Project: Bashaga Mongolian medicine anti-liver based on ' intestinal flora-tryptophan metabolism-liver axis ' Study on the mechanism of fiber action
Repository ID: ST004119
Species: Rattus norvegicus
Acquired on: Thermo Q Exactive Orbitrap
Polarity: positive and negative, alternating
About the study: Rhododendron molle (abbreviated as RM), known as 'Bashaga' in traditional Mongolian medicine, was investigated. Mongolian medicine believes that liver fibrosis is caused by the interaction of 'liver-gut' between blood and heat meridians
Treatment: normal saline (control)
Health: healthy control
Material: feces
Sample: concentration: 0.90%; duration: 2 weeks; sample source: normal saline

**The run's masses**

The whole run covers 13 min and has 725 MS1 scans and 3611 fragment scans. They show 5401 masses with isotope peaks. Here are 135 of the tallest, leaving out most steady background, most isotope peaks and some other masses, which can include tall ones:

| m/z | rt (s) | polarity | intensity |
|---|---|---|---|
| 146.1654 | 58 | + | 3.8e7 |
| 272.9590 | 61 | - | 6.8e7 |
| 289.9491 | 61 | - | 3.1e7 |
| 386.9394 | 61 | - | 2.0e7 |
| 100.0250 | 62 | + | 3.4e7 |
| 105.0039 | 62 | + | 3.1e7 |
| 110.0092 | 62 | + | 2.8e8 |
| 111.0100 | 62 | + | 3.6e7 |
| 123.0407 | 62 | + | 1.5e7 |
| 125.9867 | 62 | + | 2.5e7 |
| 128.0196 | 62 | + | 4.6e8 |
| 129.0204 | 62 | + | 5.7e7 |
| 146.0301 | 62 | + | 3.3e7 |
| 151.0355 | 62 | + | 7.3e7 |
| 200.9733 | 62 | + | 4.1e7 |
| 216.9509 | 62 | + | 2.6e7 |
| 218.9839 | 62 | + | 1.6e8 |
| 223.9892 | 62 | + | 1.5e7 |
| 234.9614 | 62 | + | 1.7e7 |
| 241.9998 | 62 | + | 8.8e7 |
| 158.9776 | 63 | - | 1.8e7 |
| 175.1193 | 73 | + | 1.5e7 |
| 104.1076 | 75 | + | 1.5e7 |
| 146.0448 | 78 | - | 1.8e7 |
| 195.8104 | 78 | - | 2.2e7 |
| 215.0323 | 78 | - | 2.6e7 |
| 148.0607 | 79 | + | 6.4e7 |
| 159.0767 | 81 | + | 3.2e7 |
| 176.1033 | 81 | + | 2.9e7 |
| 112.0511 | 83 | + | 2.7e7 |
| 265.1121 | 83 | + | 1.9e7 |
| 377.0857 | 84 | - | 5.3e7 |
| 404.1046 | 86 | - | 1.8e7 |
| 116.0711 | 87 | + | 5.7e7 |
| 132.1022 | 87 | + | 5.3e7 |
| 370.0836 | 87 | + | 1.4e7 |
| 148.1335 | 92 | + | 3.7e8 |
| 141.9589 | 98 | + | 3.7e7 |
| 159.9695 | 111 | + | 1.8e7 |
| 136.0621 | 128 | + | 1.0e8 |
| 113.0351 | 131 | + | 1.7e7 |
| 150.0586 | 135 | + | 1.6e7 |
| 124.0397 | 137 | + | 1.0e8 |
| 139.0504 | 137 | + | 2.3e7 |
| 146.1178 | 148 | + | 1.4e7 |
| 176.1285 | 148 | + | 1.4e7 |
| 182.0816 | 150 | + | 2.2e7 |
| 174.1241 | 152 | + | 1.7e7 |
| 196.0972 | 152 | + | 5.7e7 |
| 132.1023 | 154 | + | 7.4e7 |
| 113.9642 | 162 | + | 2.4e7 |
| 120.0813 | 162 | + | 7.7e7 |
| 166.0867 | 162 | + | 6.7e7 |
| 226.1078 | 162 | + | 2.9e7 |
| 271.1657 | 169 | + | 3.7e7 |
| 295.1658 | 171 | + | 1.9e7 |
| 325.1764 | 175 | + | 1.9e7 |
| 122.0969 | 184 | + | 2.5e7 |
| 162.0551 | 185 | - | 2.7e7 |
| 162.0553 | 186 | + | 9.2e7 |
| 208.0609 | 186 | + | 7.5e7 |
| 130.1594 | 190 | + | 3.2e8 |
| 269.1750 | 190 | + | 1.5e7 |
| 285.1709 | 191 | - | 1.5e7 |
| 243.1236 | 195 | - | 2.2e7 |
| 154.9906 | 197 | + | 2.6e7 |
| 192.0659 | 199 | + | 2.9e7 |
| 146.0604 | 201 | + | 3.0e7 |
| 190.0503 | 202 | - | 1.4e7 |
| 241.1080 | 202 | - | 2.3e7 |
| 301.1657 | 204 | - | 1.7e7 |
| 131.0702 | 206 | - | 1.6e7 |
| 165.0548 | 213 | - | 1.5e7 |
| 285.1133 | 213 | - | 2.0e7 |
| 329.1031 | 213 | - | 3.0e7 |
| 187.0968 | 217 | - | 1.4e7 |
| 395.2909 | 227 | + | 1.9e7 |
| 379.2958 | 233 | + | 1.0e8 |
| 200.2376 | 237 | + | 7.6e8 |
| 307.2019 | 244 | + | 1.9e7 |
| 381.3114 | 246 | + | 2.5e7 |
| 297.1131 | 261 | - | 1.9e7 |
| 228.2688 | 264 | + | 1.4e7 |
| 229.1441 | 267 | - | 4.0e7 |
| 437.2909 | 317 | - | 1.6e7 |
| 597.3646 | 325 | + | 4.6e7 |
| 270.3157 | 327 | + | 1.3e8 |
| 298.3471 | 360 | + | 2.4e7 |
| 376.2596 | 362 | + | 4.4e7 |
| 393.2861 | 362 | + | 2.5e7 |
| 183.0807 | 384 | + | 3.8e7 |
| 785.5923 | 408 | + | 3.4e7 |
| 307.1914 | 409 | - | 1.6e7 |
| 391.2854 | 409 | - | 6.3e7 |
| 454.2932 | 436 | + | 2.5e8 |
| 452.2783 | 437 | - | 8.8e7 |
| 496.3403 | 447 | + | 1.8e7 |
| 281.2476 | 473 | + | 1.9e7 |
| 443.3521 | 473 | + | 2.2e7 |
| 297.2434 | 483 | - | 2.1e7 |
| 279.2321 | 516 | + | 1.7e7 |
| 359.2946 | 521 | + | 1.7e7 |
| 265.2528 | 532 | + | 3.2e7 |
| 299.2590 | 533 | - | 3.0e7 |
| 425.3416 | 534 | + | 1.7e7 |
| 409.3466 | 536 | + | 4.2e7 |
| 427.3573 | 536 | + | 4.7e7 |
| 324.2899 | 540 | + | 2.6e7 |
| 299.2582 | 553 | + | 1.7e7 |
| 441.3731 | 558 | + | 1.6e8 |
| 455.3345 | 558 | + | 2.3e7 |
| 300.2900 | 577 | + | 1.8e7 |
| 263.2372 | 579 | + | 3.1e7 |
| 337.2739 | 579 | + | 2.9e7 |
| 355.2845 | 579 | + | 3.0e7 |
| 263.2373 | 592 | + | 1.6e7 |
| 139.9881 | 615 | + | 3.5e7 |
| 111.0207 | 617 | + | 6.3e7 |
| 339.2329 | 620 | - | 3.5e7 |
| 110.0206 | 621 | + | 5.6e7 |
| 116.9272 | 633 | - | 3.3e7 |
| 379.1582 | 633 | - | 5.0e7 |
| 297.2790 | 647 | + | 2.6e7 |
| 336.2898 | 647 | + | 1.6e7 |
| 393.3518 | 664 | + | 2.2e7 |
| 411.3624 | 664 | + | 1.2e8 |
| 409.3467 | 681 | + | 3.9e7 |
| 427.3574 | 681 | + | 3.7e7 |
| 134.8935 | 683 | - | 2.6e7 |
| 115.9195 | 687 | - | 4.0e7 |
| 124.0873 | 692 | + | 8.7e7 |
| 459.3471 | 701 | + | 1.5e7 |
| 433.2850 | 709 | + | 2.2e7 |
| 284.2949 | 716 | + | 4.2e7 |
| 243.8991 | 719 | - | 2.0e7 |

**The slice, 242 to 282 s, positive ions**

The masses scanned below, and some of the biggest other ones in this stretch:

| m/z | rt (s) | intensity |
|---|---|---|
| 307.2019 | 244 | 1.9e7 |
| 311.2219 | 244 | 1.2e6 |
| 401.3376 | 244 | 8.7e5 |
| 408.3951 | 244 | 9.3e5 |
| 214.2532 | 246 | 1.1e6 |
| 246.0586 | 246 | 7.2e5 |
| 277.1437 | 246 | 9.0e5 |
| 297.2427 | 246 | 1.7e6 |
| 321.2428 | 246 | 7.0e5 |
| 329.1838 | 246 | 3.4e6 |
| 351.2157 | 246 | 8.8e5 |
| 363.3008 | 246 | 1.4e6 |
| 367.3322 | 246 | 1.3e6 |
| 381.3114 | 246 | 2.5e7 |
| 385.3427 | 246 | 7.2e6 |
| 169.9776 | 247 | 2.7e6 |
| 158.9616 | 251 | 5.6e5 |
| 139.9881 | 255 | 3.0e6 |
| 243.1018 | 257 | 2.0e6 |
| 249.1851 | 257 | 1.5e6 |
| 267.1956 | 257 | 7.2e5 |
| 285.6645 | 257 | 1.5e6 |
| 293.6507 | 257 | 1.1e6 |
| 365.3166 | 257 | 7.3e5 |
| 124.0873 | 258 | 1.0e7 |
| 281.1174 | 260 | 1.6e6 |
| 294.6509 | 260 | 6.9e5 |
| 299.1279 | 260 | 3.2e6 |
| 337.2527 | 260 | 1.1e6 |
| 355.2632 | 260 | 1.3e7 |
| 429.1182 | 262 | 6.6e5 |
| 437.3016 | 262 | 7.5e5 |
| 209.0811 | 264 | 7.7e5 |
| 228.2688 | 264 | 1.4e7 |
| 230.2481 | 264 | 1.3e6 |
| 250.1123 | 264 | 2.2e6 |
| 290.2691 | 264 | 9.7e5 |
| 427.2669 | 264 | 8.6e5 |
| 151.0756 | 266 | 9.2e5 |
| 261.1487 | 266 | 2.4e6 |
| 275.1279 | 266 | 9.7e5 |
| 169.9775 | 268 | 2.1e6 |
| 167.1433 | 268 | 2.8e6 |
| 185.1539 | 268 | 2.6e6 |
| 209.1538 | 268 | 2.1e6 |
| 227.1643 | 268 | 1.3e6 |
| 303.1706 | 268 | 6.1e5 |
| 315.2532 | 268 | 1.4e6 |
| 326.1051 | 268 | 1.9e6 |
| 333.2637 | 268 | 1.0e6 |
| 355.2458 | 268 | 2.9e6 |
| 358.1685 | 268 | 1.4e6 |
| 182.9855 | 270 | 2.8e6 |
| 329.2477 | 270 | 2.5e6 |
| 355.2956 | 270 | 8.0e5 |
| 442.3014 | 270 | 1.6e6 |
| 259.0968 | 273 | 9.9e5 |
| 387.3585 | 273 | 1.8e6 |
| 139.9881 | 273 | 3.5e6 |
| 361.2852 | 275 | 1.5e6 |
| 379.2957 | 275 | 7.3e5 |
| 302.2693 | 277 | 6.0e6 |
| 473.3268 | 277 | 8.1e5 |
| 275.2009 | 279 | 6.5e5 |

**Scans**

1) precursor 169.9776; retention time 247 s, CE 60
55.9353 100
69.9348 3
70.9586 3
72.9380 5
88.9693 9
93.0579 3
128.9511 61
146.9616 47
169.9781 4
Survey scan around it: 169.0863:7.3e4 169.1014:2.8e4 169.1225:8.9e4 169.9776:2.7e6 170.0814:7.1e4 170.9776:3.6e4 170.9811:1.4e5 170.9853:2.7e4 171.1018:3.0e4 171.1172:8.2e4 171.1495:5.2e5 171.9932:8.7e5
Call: Reads as inorganic or metal-containing ion. Estimated probability 0.80.

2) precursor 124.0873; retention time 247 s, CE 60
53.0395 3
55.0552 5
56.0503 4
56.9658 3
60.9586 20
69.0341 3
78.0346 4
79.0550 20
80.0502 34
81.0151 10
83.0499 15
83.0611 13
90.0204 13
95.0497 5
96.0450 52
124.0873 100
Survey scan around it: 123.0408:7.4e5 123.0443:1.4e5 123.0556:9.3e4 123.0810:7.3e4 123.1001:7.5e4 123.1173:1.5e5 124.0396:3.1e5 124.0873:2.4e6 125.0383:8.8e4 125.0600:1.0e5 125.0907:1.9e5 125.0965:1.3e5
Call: Composition C6H10N3+; not identified further. This scan alone may not settle the call.

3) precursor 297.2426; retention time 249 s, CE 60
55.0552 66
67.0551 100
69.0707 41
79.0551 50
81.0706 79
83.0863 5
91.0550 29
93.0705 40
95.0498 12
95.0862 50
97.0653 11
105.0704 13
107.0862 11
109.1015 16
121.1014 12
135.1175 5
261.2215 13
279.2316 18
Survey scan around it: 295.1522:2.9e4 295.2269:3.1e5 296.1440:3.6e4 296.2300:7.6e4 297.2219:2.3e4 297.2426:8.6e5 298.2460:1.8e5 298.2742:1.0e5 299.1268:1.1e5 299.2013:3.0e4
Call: Tentatively the lipid FA 18:2;O (C18H32O3, [M+H]+). Estimated probability 0.58.
Annotated peaks:
- 55.0552 C4H7+
- 67.0551 C5H7+
- 69.0707 C5H9+
- 79.0551 C6H7+
- 81.0706 C6H9+
- 83.0863 C6H11+
- 91.0550 C7H7+
- 93.0705 C7H9+
- 95.0498 C6H7O+
- 95.0862 C7H11+
- 97.0653 C6H9O+
- 105.0704 C8H9+
- 107.0862 C8H11+ loss of C10H22O3
- 109.1015 C8H13+ loss of C10H20O3
- 121.1014 C9H13+ loss of C9H20O3
- 135.1175 C10H15+ loss of C8H18O3

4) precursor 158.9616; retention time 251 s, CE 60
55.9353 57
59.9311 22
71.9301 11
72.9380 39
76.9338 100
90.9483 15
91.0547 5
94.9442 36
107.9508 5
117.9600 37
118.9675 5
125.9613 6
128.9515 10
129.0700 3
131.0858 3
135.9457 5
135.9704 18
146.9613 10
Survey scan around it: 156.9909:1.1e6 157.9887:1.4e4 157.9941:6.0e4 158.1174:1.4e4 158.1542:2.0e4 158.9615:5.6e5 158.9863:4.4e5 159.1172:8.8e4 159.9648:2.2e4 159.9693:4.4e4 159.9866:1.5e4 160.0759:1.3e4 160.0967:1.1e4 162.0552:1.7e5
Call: Reads as salt cluster ion. Estimated probability 0.80.

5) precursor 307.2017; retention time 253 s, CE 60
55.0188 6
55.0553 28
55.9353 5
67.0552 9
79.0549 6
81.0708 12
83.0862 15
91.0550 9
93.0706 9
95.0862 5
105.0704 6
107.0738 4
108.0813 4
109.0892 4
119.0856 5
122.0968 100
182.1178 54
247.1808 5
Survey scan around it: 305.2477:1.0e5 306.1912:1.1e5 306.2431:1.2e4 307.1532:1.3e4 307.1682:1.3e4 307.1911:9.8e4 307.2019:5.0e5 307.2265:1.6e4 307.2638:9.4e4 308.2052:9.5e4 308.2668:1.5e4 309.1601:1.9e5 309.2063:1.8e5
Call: Tentative composition C17H27N2O3+. Estimated probability 0.51.
Annotated peaks:
- 55.0188 C3H3O+
- 55.0553 C4H7+
- 67.0552 C5H7+
- 79.0549 C6H7+
- 81.0708 C6H9+
- 83.0862 C6H11+
- 91.0550 C7H7+
- 93.0706 C7H9+
- 95.0862 C7H11+
- 105.0704 C8H9+
- 119.0856 C9H11+ loss of C8H16N2O3
- 122.0968 C8H12N+ loss of C9H15NO3
- 182.1178 C10H16NO2+ loss of C7H11NO

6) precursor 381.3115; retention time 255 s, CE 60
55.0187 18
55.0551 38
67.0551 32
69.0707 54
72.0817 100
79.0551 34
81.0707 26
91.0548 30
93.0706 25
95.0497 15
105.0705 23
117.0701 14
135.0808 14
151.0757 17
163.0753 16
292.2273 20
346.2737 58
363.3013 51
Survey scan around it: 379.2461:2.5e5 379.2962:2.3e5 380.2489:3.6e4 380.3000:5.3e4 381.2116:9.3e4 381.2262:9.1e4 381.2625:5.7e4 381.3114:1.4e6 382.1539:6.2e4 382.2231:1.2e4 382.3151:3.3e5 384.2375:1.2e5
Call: Tentative composition C22H41N2O3+. Estimated probability 0.56.
Annotated peaks:
- 55.0187 C3H3O+
- 55.0551 C4H7+
- 67.0551 C5H7+
- 69.0707 C5H9+
- 72.0817 C4H10N+
- 79.0551 C6H7+
- 81.0707 C6H9+
- 91.0548 C7H7+
- 93.0706 C7H9+
- 95.0497 C6H7O+
- 105.0705 C8H9+
- 117.0701 C9H9+
- 135.0808 C9H11O+
- 151.0757 C9H11O2+
- 163.0753 C10H11O2+
- 363.3013 C22H39N2O2+ loss of H2O

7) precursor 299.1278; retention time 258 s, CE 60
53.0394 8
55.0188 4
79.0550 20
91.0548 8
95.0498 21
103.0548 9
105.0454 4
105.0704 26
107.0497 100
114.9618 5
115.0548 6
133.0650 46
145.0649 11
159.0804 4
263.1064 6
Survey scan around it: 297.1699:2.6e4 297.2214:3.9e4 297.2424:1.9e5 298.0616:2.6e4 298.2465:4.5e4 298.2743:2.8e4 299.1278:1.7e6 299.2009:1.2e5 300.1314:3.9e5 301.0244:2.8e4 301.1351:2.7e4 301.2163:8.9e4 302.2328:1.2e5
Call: Level 3: C18H18O4 | [M+H]+ | Enterolactone or isomer | O=C1OCC(Cc2cccc(O)c2)C1Cc1cccc(O)c1. Belongs to Lignans, neolignans and related compounds / Furanoid lignans.
Annotated peaks:
- 79.0550 C6H7+
- 91.0548 C7H7+
- 103.0548 C8H7+ loss of C10H12O4
- 105.0704 C8H9+ loss of C10H10O4
- 107.0497 C7H7O+ loss of C11H12O3
- 133.0650 C9H9O+ loss of C9H10O3
- 145.0649 C10H9O+ loss of C8H10O3
- 159.0804 C11H11O+ loss of C7H8O3

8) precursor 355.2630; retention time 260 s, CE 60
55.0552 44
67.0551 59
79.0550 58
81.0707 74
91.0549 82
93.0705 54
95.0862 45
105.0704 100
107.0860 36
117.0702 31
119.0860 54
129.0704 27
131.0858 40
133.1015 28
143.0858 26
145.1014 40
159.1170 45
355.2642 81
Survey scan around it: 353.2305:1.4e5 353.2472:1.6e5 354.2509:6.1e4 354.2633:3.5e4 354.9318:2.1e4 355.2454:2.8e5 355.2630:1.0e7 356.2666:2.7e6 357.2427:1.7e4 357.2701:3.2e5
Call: Composition C24H35O2+; not identified further. Estimated probability 0.99. Likely class: Steroids and steroid derivatives.
Annotated peaks:
- 55.0552 C4H7+
- 67.0551 C5H7+
- 79.0550 C6H7+
- 81.0707 C6H9+
- 91.0549 C7H7+
- 93.0705 C7H9+
- 95.0862 C7H11+
- 105.0704 C8H9+
- 107.0860 C8H11+
- 117.0702 C9H9+
- 119.0860 C9H11+
- 129.0704 C10H9+
- 131.0858 C10H11+
- 133.1015 C10H13+
- 143.0858 C11H11+
- 145.1014 C11H13+
- 159.1170 C12H15+ loss of C12H20O2
- 355.2642 C24H35O2+ (precursor)

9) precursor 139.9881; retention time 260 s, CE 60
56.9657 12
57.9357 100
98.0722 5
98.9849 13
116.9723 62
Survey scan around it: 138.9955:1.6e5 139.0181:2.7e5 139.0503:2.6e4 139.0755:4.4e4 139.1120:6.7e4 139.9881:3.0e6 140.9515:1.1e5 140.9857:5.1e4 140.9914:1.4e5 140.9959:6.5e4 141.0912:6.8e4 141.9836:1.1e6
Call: Reads as inorganic or metal-containing ion. Estimated probability 0.80.

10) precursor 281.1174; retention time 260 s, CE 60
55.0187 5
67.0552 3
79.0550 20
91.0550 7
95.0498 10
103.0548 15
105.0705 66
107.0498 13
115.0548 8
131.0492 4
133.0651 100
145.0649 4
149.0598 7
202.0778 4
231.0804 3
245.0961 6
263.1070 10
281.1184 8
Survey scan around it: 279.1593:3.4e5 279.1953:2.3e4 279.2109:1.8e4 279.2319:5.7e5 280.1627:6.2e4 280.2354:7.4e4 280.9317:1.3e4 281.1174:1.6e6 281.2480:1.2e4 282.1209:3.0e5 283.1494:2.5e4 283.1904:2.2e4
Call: Comes out with scan 7, and together they fit one molecule, C18H18O4, as [M+H]+ there and [M+H-H2O]+ here. The ion is then C18H17O3+.
Annotated peaks:
- 55.0187 C3H3O+
- 79.0550 C6H7+
- 91.0550 C7H7+ loss of C11H10O3
- 95.0498 C6H7O+ loss of C12H10O2
- 103.0548 C8H7+ loss of C10H10O3
- 105.0705 C8H9+ loss of C10H8O3
- 107.0498 C7H7O+ loss of C11H10O2
- 115.0548 C9H7+ loss of C9H10O3
- 133.0651 C9H9O+ loss of C9H8O2
- 149.0598 C9H9O2+ loss of C9H8O
- 281.1184 C18H17O3+ (precursor)

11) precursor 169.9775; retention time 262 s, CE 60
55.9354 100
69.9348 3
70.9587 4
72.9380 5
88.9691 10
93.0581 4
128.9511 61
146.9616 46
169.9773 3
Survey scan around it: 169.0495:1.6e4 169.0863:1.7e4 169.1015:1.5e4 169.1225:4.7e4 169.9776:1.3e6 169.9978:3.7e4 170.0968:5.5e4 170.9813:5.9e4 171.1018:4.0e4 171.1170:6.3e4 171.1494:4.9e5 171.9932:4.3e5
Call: Reads as inorganic or metal-containing ion. Estimated probability 0.80.

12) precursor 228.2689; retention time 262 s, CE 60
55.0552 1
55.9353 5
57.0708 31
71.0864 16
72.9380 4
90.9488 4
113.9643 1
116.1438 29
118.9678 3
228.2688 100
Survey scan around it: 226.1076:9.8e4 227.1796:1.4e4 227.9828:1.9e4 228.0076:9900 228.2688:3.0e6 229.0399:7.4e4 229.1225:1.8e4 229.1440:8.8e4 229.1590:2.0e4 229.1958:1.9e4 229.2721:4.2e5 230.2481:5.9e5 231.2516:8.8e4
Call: Composition C15H34N+; not identified further. Estimated probability 1.00.
Annotated peaks:
- 57.0708 C4H9+ loss of C11H25N
- 71.0864 C5H11+ loss of C10H23N
- 116.1438 C7H18N+ loss of C8H16
- 228.2688 C15H34N+ (precursor)

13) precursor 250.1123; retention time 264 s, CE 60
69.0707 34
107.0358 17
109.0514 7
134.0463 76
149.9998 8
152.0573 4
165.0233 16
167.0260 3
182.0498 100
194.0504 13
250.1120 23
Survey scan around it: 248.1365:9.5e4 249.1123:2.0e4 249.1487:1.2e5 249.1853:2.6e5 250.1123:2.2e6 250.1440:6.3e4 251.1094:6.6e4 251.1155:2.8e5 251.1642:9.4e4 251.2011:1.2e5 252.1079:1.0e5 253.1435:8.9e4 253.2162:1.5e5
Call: C11H16N5S+; most likely C11H15N5S as [M+H]+. No structure assigned. Estimated probability 0.94. Likely class: Imidazopyrimidines.
Annotated peaks:
- 69.0707 C5H9+ loss of C6H7N5S
- 107.0358 C4H3N4+ loss of C7H13NS
- 109.0514 C4H5N4+ loss of C7H11NS
- 134.0463 C5H4N5+ loss of C6H12S
- 165.0233 C6H5N4S+ loss of C5H11N
- 182.0498 C6H8N5S+ loss of C5H8
- 194.0504 C7H8N5S+ loss of C4H8
- 250.1120 C11H16N5S+ (precursor)
Structure candidates for C11H15N5S [M+H]+, most likely first:
- N-(3-methylbut-2-enyl)-2-methylsulfanyl-7H-purin-6-amine, CSc1nc(NCC=C(C)C)c2[nH]cnc2n1 (0.34)
- none of these (0.66)

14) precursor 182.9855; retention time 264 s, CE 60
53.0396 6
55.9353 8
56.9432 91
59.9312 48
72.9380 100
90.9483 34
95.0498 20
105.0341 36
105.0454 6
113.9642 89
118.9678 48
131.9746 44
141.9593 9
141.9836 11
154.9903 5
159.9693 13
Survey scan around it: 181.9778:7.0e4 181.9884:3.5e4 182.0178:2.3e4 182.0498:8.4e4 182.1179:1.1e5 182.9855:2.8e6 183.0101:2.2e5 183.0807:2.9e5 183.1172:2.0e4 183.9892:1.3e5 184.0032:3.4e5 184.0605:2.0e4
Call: Reads as inorganic or metal-containing ion. Estimated probability 0.80.

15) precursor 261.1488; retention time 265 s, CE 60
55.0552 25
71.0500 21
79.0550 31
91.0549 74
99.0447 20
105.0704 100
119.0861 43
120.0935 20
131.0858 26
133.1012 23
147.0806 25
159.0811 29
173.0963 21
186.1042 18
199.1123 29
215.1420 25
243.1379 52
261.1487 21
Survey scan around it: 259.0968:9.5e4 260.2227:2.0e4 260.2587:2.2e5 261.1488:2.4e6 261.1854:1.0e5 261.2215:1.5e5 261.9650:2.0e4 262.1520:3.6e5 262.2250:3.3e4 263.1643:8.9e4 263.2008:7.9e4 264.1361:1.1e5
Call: Composition C16H21O3+; not identified further. Estimated probability 1.00.
Annotated peaks:
- 55.0552 C4H7+
- 71.0500 C4H7O+ loss of C12H14O2
- 79.0550 C6H7+ loss of C10H14O3
- 91.0549 C7H7+ loss of C9H14O3
- 99.0447 C5H7O2+ loss of C11H14O
- 105.0704 C8H9+ loss of C8H12O3
- 119.0861 C9H11+ loss of C7H10O3
- 120.0935 C9H12+•
- 131.0858 C10H11+ loss of C6H10O3
- 133.1012 C10H13+ loss of C6H8O3
- 147.0806 C10H11O+ loss of C6H10O2
- 159.0811 C11H11O+ loss of C5H10O2
- 173.0963 C12H13O+ loss of C4H8O2
- 186.1042 C13H14O+•
- 199.1123 C14H15O+ loss of C2H6O2
- 261.1487 C16H21O3+ (precursor)

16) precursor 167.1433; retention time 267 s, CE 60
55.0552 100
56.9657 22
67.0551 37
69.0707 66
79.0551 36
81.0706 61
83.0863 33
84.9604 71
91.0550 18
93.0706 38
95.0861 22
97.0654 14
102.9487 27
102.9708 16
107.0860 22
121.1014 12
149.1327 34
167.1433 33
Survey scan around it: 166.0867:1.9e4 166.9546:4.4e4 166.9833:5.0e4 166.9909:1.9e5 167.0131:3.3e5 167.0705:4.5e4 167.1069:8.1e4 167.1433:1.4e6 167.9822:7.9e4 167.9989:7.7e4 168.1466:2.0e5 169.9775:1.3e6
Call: Composition C11H19O+; not identified further. Estimated probability 1.00.
Annotated peaks:
- 55.0552 C4H7+ loss of C7H12O
- 67.0551 C5H7+ loss of C6H12O
- 69.0707 C5H9+ loss of C6H10O
- 79.0551 C6H7+ loss of C5H12O
- 81.0706 C6H9+ loss of C5H10O
- 83.0863 C6H11+ loss of C5H8O
- 91.0550 C7H7+
- 93.0706 C7H9+ loss of C4H10O
- 95.0861 C7H11+ loss of C4H8O
- 97.0654 C6H9O+ loss of C5H10
- 107.0860 C8H11+ loss of C3H8O
- 121.1014 C9H13+ loss of C2H6O
- 149.1327 C11H17+ loss of H2O
- 167.1433 C11H19O+ (precursor)

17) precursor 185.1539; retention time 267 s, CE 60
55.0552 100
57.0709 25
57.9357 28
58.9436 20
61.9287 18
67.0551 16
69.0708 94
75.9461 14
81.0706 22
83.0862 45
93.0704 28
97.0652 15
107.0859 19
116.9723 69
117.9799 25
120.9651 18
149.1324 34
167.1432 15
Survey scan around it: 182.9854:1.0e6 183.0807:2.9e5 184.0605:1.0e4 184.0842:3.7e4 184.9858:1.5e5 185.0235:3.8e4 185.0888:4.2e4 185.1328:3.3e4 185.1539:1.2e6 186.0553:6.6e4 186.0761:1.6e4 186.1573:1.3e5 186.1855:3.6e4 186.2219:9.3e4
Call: C11H21O2+; most likely C11H20O2 as [M+H]+. No structure assigned. Estimated probability 0.75.
Annotated peaks:
- 55.0552 C4H7+ loss of C7H14O2
- 57.0709 C4H9+ loss of C7H12O2
- 67.0551 C5H7+ loss of C6H14O2
- 69.0708 C5H9+ loss of C6H12O2
- 81.0706 C6H9+ loss of C5H12O2
- 83.0862 C6H11+ loss of C5H10O2
- 93.0704 C7H9+
- 97.0652 C6H9O+ loss of C5H12O
- 107.0859 C8H11+
- 149.1324 C11H17+ loss of 2 H2O
- 167.1432 C11H19O+ loss of H2O

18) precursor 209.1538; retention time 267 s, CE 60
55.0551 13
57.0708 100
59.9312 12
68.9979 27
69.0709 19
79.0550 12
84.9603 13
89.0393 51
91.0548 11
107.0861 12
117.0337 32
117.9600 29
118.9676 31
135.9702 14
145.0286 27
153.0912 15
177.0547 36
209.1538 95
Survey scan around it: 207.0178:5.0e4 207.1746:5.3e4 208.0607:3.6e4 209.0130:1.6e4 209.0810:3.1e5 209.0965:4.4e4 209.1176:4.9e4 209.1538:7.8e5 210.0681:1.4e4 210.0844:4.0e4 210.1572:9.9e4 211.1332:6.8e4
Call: Composition C13H21O2+; not identified further. Estimated probability 0.99.
Annotated peaks:
- 55.0551 C4H7+ loss of C9H14O2
- 57.0708 C4H9+ loss of C9H12O2
- 68.9979 C3HO2+ loss of C10H20
- 69.0709 C5H9+ loss of C8H12O2
- 79.0550 C6H7+ loss of C7H14O2
- 89.0393 C7H5+
- 91.0548 C7H7+ loss of C6H14O2
- 107.0861 C8H11+ loss of C5H10O2
- 153.0912 C9H13O2+ loss of C4H8
- 209.1538 C13H21O2+ (precursor)

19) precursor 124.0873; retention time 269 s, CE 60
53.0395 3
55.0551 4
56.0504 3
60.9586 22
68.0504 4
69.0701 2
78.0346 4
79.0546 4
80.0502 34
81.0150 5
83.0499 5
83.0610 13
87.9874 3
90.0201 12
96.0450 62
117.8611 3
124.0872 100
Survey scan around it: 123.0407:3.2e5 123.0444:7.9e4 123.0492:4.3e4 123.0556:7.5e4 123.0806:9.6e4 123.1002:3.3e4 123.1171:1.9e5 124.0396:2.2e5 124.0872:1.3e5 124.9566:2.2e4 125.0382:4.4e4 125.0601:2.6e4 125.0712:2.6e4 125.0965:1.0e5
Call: Tentative composition C6H10N3+. This spectrum alone may not be enough to confirm it. The spectrum may be mixed.

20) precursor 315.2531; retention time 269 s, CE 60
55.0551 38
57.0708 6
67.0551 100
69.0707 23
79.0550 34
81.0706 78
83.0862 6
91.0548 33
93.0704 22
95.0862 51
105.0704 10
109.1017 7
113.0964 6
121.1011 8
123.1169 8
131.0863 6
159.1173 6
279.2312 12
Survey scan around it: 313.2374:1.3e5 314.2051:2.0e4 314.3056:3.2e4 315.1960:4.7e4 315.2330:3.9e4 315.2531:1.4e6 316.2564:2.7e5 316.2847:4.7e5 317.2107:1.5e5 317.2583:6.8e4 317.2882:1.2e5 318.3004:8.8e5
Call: C18H35O4+; most likely C18H34O4 as [M+H]+. No structure assigned. Estimated probability 0.89. Likely class: Fatty Acyls.
Annotated peaks:
- 55.0551 C4H7+
- 57.0708 C4H9+
- 67.0551 C5H7+
- 69.0707 C5H9+
- 79.0550 C6H7+
- 81.0706 C6H9+
- 83.0862 C6H11+
- 91.0548 C7H7+
- 93.0704 C7H9+
- 95.0862 C7H11+
- 105.0704 C8H9+
- 109.1017 C8H13+
- 113.0964 C7H13O+
- 121.1011 C9H13+
- 123.1169 C9H15+ loss of C9H20O4
- 131.0863 C10H11+
- 159.1173 C12H15+

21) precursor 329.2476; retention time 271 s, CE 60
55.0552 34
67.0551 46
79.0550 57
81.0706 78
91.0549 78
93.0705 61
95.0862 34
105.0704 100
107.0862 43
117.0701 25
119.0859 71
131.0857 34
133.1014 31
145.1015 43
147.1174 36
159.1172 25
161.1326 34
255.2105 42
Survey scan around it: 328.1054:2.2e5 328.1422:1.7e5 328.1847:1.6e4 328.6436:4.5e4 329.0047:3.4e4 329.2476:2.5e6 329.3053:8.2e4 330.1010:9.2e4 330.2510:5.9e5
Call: Composition C22H33O2+; not identified further. Estimated probability 1.00.
Annotated peaks:
- 55.0552 C4H7+
- 67.0551 C5H7+
- 79.0550 C6H7+
- 81.0706 C6H9+
- 91.0549 C7H7+
- 93.0705 C7H9+
- 95.0862 C7H11+
- 105.0704 C8H9+
- 107.0862 C8H11+
- 117.0701 C9H9+
- 119.0859 C9H11+
- 131.0857 C10H11+ loss of C12H22O2
- 133.1014 C10H13+ loss of C12H20O2
- 145.1015 C11H13+ loss of C11H20O2
- 147.1174 C11H15+ loss of C11H18O2
- 159.1172 C12H15+ loss of C10H18O2
- 161.1326 C12H17+ loss of C10H16O2

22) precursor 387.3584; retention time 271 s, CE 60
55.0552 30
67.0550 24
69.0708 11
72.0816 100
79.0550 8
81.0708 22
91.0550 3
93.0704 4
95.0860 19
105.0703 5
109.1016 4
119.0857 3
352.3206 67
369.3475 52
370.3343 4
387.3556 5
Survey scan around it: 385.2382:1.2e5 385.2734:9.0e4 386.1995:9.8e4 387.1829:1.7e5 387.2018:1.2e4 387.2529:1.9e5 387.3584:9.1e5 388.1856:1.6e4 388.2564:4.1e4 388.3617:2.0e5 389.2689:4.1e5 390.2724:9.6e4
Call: C22H47N2O3+; most likely C22H46N2O3 as [M+H]+. No structure assigned. Estimated probability 0.94.
Annotated peaks:
- 55.0552 C4H7+
- 67.0550 C5H7+
- 69.0708 C5H9+
- 72.0816 C4H10N+
- 79.0550 C6H7+
- 81.0708 C6H9+
- 95.0860 C7H11+
- 105.0703 C8H9+
- 109.1016 C8H13+
- 387.3556 C22H47N2O3+ (precursor)
Structure candidates for C22H46N2O3 [M+H]+, most likely first:
- CCCCCCCCC(O)C(O)CCCCCCCC(=O)NCCCCN (in silico) (0.11)
- none of these (0.89)

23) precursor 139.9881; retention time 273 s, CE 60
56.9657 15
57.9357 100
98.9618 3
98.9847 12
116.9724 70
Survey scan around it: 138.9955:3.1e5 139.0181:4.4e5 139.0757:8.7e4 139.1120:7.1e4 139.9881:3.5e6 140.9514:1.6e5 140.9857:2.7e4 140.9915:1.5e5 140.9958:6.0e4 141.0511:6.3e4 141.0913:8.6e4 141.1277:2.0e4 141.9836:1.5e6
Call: Reads as inorganic or metal-containing ion. Estimated probability 0.80.

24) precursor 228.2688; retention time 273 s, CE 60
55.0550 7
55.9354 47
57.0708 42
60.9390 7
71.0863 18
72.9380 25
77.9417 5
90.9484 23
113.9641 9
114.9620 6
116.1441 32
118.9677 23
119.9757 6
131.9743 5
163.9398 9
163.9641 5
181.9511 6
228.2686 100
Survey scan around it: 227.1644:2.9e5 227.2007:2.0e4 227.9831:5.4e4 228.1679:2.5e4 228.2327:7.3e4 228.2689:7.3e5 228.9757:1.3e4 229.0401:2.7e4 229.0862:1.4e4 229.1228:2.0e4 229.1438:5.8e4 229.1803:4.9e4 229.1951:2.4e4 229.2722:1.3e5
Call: Tentative composition C15H34N+.

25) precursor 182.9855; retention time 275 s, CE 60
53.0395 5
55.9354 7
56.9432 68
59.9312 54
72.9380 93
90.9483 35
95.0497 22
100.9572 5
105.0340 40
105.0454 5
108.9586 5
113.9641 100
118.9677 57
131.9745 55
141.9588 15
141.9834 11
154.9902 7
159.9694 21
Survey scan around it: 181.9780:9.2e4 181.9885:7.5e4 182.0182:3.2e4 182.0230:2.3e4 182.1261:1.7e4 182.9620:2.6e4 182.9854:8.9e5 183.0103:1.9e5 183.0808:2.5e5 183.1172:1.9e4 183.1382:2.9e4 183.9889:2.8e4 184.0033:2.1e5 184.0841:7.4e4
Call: Reads as inorganic or metal-containing ion. Estimated probability 0.80.

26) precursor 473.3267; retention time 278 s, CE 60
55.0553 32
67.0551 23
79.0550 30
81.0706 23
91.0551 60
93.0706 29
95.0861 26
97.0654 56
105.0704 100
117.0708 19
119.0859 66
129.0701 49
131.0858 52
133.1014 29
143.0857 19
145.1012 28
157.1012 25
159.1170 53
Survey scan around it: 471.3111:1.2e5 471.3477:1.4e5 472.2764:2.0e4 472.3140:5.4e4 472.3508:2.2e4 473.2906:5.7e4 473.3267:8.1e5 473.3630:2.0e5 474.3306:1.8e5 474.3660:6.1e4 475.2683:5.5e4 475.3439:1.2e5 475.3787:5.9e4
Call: Composition C29H45O5+; not identified further. Estimated probability 0.99.
Annotated peaks:
- 55.0553 C4H7+
- 67.0551 C5H7+
- 79.0550 C6H7+
- 81.0706 C6H9+
- 91.0551 C7H7+
- 93.0706 C7H9+
- 95.0861 C7H11+
- 97.0654 C6H9O+
- 105.0704 C8H9+
- 117.0708 C9H9+
- 119.0859 C9H11+
- 129.0701 C10H9+
- 131.0858 C10H11+
- 133.1014 C10H13+
- 143.0857 C11H11+
- 145.1012 C11H13+
- 157.1012 C12H13+
- 159.1170 C12H15+

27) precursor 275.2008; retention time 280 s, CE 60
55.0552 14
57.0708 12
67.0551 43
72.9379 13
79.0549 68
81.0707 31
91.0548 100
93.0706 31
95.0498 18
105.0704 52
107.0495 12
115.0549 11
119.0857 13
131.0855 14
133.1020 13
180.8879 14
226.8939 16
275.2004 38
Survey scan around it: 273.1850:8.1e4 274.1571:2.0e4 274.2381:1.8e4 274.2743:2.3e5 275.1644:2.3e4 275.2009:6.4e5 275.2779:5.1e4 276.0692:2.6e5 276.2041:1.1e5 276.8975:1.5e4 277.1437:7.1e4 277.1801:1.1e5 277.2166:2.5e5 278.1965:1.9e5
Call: Composition C18H27O2+; not identified further. Another ion of the same compound would help confirm this. Estimated probability 0.98.
Annotated peaks:
- 55.0552 C4H7+
- 57.0708 C4H9+
- 67.0551 C5H7+
- 79.0549 C6H7+ loss of C12H20O2
- 81.0707 C6H9+ loss of C12H18O2
- 91.0548 C7H7+ loss of C11H20O2
- 93.0706 C7H9+ loss of C11H18O2
- 95.0498 C6H7O+ loss of C12H20O
- 105.0704 C8H9+ loss of C10H18O2
- 107.0495 C7H7O+ loss of C11H20O
- 115.0549 C9H7+ loss of C9H20O2
- 119.0857 C9H11+ loss of C9H16O2
- 131.0855 C10H11+ loss of C8H16O2
- 133.1020 C10H13+ loss of C8H14O2
- 275.2004 C18H27O2+ (precursor)

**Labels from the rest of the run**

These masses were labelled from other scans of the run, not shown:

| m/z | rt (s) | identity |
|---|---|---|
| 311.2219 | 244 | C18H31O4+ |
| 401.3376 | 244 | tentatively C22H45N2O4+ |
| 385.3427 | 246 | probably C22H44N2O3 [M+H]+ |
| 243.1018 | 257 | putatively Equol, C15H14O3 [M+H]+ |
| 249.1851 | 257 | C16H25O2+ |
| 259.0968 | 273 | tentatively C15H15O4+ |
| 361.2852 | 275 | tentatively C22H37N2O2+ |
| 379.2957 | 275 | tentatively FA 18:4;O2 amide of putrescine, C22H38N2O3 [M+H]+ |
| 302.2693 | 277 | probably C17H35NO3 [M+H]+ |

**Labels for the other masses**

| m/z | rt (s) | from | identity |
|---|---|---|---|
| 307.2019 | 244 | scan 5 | tentatively C17H27N2O3+ |
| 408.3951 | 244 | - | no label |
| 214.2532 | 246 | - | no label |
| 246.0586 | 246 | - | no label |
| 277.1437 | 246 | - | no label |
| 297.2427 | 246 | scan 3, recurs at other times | tentatively FA 18:2;O, C18H32O3 [M+H]+ (perhaps background, or a peak's tail) |
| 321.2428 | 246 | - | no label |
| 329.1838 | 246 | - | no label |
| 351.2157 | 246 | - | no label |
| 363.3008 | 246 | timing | probably an in-source fragment of the molecule that gives 381.3114 (tentatively C22H41N2O3+) |
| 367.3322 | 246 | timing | probably [M+H-H2O]+ of the molecule that gives 385.3427 (C22H44N2O3) |
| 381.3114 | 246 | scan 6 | tentatively C22H41N2O3+ |
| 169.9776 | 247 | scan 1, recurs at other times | probably an inorganic or metal-containing ion (perhaps background, or a peak's tail) |
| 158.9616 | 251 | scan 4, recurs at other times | probably a salt cluster ion (perhaps background, or a peak's tail) |
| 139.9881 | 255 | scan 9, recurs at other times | probably an inorganic or metal-containing ion (perhaps background, or a peak's tail) |
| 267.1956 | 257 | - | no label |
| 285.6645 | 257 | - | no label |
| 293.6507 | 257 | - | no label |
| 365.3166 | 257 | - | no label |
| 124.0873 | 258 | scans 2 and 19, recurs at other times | probably C6H10N3+ (perhaps background, or a peak's tail) |
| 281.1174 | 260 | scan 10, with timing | probably [M+H-H2O]+ of the molecule that gives 299.1279 (tentatively Enterolactone or an isomer) |
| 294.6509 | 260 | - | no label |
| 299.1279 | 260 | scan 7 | tentatively Enterolactone or an isomer, C18H18O4 [M+H]+ |
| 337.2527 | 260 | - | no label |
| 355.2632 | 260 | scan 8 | C24H35O2+ |
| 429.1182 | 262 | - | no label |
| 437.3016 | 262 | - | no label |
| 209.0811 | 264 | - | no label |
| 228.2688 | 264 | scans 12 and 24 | C15H34N+ |
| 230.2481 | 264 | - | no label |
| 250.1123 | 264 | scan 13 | probably C11H15N5S [M+H]+ |
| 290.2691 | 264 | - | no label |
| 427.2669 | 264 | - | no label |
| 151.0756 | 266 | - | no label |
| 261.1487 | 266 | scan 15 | C16H21O3+ |
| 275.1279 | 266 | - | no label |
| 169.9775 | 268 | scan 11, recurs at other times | probably an inorganic or metal-containing ion (perhaps background, or a peak's tail) |
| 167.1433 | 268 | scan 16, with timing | probably [M+H-H2O]+ of the molecule that gives 185.1539 (C11H20O2) |
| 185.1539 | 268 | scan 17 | probably C11H20O2 [M+H]+ |
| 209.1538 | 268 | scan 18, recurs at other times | C13H21O2+ (perhaps background, or a peak's tail) |
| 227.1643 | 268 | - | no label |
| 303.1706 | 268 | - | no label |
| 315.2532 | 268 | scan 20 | probably C18H34O4 [M+H]+ |
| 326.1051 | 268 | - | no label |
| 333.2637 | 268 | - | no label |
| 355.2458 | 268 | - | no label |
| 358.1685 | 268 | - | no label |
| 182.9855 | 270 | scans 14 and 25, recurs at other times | probably an inorganic or metal-containing ion (perhaps background, or a peak's tail) |
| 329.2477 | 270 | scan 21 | C22H33O2+ |
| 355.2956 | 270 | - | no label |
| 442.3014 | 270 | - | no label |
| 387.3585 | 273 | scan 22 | probably C22H46N2O3 [M+H]+ |
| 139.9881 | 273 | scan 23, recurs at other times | probably an inorganic or metal-containing ion (perhaps background, or a peak's tail) |
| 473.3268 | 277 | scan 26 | C29H45O5+ |
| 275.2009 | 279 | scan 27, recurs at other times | probably C18H27O2+ (perhaps background, or a peak's tail) |

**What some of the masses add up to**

- At 246 s, 2 masses probably come from one molecule, C22H44N2O3: 385.3427 [M+H]+ and 367.3322 [M+H-H2O]+.
- At 260 s, 2 masses probably come from one molecule, tentatively Enterolactone or an isomer (C18H18O4): 299.1279 [M+H]+ and 281.1174 [M+H-H2O]+.
- At 268 s, 2 masses probably come from one molecule, C11H20O2: 185.1539 [M+H]+ and 167.1433 [M+H-H2O]+.